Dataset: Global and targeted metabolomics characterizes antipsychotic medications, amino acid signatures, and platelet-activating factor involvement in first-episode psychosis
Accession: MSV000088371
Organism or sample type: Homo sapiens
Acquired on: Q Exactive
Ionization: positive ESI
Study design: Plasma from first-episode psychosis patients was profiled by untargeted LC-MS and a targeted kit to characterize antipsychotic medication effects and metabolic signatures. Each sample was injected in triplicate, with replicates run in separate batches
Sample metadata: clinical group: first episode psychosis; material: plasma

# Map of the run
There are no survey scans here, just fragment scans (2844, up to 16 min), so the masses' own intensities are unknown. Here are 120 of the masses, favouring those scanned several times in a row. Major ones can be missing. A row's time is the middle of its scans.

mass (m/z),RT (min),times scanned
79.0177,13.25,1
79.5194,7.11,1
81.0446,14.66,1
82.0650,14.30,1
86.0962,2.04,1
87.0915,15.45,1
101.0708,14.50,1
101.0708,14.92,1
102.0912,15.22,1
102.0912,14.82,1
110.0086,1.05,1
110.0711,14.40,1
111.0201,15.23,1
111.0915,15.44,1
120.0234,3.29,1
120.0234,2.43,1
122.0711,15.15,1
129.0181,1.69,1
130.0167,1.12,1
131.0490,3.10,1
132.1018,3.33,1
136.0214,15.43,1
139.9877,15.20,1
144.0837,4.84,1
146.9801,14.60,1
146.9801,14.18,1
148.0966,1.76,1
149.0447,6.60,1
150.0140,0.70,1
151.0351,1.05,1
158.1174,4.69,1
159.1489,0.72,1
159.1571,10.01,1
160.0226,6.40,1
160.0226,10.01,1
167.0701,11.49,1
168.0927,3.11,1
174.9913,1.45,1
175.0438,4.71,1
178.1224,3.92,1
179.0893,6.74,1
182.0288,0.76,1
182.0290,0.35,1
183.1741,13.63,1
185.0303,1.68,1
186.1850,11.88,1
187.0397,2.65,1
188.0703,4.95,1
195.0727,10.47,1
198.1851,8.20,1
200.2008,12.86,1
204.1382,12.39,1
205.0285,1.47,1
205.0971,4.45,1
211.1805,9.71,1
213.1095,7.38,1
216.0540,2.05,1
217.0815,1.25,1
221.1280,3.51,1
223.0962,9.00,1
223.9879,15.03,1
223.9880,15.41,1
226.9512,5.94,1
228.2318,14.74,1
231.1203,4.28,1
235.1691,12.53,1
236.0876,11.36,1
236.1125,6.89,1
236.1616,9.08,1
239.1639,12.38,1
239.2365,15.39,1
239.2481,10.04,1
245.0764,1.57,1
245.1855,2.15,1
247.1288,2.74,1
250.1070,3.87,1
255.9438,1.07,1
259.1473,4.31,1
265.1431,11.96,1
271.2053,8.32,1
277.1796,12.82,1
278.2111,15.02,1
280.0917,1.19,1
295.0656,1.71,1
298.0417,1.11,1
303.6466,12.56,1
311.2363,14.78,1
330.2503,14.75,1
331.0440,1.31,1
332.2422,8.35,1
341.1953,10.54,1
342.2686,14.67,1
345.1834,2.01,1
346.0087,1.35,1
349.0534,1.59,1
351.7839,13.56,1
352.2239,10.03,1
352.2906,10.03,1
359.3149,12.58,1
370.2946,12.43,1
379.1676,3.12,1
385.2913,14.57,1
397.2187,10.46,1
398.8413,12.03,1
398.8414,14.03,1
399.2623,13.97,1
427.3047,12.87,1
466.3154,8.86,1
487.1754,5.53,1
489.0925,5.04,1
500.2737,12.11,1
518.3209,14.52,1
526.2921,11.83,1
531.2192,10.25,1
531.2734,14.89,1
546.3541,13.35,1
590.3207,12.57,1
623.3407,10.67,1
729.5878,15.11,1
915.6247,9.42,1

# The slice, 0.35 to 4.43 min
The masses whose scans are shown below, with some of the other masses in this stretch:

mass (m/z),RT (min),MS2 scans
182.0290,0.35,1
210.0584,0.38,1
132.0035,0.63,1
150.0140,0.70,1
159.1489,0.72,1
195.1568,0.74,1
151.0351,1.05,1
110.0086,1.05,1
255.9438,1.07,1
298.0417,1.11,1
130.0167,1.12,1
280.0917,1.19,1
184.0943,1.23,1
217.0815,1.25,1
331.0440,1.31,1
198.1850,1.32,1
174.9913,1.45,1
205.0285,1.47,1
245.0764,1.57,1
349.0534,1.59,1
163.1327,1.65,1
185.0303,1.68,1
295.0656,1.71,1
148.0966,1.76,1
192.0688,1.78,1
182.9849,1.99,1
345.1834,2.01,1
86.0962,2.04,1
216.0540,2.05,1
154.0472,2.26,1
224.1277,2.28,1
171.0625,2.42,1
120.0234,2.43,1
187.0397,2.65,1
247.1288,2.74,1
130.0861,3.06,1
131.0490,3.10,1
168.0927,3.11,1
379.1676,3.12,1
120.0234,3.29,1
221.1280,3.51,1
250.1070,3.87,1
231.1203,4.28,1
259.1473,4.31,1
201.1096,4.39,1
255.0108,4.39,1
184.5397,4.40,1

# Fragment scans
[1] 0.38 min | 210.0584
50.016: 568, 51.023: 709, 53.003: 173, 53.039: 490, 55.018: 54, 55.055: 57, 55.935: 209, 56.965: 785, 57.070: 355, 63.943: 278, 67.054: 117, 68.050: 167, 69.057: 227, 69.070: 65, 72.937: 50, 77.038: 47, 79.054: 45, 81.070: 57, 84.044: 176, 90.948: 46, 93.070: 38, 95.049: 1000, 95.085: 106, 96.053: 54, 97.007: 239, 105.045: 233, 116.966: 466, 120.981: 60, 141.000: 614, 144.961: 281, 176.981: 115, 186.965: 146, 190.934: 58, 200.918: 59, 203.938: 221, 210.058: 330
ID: Ion formula probably C10H12NO2S+. This ion alone may not settle the call.
Peak assignments: 210.058: C10H12NO2S+ precursor | 141.000: C6H5O2S+ | 95.085: C7H11+ | 95.049: C6H7O+ | 84.044: C4H6NO+ | 81.070: C6H9+ | 79.054: C6H7+ | 77.038: C6H5+ | 69.070: C5H9+ | 68.050: C4H6N+ | 67.054: C5H7+ | 57.070: C4H9+ | 55.055: C4H7+ | 55.018: C3H3O+ | 53.039: C4H5+ | 53.003: C3HO+ | 51.023: C4H3+ | 50.016: C4H2+•

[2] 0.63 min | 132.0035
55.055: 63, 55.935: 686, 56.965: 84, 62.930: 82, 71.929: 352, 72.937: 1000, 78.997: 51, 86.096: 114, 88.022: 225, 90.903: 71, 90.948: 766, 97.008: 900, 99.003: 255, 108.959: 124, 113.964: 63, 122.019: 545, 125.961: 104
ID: Formula: undetermined. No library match.

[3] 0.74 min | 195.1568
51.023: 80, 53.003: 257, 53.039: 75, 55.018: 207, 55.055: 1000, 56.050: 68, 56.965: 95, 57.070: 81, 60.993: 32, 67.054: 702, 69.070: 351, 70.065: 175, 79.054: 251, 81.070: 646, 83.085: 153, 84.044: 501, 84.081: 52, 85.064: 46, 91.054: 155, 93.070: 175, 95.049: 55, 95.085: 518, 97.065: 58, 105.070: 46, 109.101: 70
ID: Ion formula probably C12H20NO+. The selected precursor is its M+1 isotope peak.

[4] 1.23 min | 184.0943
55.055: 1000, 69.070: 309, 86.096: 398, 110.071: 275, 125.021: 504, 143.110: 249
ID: Ion formula probably C7H15NNaO3+. A better scan would help confirm this.
Peak assignments: 125.021: C4H6NaO3+ | 86.096: C5H12N+ | 69.070: C5H9+ | 55.055: C4H7+

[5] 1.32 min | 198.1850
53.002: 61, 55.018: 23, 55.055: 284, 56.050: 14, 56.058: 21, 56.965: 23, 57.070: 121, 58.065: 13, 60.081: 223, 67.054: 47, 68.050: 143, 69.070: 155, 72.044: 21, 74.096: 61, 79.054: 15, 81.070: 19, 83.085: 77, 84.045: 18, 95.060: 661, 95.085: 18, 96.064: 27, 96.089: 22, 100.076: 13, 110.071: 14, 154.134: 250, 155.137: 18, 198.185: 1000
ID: Ion formula C12H24NO+; adduct and structure open.
Peak assignments: 198.185: C12H24NO+ precursor | 83.085: C6H11+ | 74.096: C4H12N+ | 69.070: C5H9+ | 68.050: C4H6N+ | 67.054: C5H7+ | 60.081: C3H10N+ | 57.070: C4H9+ | 55.055: C4H7+ | 53.002: C3HO+
Chance of each structure: Azacyclotridecan-2-one, O=C1CCCCCCCCCCCN1 as [M+H]+: 0.39 | 5-aminododecanoic acid, CCCCCCCC(N)CCCC(=O)O as [M+H-H2O]+: 0.08 | CCCCCCCCC(CN)CC(=O)O as [M+H-H2O]+ (in silico): 0.05 | none of these: 0.48

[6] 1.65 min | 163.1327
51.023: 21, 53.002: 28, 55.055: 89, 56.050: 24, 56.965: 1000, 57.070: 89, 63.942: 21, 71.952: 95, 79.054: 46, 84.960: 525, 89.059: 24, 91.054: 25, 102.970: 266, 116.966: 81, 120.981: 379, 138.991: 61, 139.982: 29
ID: Ion formula probably C8H19O3+. Much of the strong signal is not assigned to this ion.

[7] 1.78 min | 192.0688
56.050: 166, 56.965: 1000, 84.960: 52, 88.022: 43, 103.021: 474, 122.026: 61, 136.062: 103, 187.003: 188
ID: C7H14NO3S+; most likely C7H13NO3S as [M+H]+. No structure assigned. Much of the strong signal is not assigned to this ion.

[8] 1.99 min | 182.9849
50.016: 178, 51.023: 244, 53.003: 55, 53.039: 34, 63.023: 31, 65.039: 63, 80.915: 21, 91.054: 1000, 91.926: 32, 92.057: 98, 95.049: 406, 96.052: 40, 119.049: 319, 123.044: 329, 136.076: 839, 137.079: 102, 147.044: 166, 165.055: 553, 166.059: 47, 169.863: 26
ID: Reads as inorganic or metal-containing ion. A better scan would help confirm this.

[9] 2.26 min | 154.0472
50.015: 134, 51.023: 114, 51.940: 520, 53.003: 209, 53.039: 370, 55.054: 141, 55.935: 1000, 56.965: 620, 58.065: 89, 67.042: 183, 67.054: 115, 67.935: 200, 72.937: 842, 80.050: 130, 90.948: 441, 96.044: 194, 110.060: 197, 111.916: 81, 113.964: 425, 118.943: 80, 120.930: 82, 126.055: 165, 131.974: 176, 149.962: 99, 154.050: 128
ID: Reads as inorganic or metal-containing ion.

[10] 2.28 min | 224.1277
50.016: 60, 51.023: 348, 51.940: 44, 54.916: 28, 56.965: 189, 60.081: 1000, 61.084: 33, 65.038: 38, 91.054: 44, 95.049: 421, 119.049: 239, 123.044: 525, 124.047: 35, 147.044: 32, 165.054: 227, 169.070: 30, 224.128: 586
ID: Tentatively tyrosine betaine, C[N+](C)(C)C(Cc1ccc(O)cc1)C(=O)O (C12H18NO3, [M]+).
Peak assignments: 224.128: C12H18NO3+ precursor | 165.054: C9H9O3+ | 123.044: C7H7O2+ | 119.049: C8H7O+ | 95.049: C6H7O+ | 91.054: C7H7+ | 60.081: C3H10N+ | 51.023: C4H3+
Chance of each structure for C12H18NO3 [M]+: tyrosine betaine, C[N+](C)(C)C(Cc1ccc(O)cc1)C(=O)O: 0.65 | none of these: 0.35

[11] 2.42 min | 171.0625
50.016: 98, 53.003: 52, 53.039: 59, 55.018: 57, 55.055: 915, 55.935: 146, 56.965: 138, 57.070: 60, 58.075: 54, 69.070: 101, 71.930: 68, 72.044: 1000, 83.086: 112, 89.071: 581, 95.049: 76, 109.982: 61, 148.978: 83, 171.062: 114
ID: Ion formula probably C6H12NaO4+.

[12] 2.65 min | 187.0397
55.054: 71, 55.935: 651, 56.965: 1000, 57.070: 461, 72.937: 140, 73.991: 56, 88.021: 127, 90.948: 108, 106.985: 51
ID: Reads as inorganic or metal-containing ion. A better scan would help confirm this.

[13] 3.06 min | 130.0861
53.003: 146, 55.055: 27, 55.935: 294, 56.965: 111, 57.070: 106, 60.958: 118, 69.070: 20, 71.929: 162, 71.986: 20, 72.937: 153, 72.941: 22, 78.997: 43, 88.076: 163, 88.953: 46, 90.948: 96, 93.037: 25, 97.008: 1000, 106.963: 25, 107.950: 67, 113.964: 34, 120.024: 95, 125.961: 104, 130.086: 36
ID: Ion formula probably C6H12NO2+.

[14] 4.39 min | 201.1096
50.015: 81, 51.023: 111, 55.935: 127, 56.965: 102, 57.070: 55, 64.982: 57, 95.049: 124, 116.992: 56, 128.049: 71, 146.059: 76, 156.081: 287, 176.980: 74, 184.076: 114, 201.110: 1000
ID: Reads as inorganic or metal-containing ion. A better scan would help confirm this.

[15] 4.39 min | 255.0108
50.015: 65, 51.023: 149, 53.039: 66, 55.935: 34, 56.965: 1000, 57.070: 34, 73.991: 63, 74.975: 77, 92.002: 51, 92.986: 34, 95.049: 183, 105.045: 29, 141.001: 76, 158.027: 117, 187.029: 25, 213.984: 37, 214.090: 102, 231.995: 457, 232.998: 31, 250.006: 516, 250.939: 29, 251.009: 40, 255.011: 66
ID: Small ions: 53.039 C4H5+, 51.023 C4H3+. Formula: undetermined. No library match.

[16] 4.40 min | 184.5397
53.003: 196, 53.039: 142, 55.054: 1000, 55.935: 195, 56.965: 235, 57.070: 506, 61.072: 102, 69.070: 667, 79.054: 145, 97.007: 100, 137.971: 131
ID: Formula: undetermined. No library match.

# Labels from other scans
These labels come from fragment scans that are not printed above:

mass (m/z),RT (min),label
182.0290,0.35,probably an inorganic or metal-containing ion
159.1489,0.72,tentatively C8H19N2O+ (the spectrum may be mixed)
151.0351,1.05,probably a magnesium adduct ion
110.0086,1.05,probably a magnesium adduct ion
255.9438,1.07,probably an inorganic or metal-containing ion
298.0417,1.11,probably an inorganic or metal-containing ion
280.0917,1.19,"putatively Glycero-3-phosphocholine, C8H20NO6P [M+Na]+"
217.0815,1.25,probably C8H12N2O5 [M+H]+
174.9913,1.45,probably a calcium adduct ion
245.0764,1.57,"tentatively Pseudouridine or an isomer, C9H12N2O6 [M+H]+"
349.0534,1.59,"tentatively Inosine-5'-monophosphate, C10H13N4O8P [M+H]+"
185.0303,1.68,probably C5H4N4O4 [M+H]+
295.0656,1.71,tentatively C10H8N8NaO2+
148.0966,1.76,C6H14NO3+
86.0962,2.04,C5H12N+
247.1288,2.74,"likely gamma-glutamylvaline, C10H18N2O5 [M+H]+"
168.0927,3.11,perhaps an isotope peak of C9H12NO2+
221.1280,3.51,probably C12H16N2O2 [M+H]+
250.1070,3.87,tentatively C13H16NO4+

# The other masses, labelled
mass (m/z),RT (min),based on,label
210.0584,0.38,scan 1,tentatively C10H12NO2S+
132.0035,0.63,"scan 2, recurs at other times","unassigned (perhaps background, or a peak's tail)"
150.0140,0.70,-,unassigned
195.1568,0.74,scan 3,perhaps an isotope peak of C12H20NO+
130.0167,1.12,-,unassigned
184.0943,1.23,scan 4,tentatively C7H15NNaO3+
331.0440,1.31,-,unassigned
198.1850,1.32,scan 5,C12H24NO+
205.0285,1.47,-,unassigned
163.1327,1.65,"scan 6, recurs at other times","tentatively C8H19O3+ (the spectrum may be mixed) (perhaps background, or a peak's tail)"
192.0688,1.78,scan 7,probably C7H13NO3S [M+H]+ (the spectrum may be mixed)
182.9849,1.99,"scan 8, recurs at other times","probably an inorganic or metal-containing ion (perhaps background, or a peak's tail)"
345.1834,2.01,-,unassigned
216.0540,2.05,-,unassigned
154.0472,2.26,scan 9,probably an inorganic or metal-containing ion
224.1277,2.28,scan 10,"tentatively tyrosine betaine, C12H18NO3 [M]+"
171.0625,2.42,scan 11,tentatively C6H12NaO4+
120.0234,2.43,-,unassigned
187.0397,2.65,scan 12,probably an inorganic or metal-containing ion
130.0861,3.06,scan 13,tentatively C6H12NO2+
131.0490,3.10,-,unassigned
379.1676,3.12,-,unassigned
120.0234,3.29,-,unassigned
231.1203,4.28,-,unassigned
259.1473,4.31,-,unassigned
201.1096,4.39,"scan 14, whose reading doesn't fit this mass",unassigned
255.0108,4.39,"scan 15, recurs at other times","unassigned (perhaps background, or a peak's tail)"
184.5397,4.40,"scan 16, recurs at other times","unassigned (perhaps background, or a peak's tail)"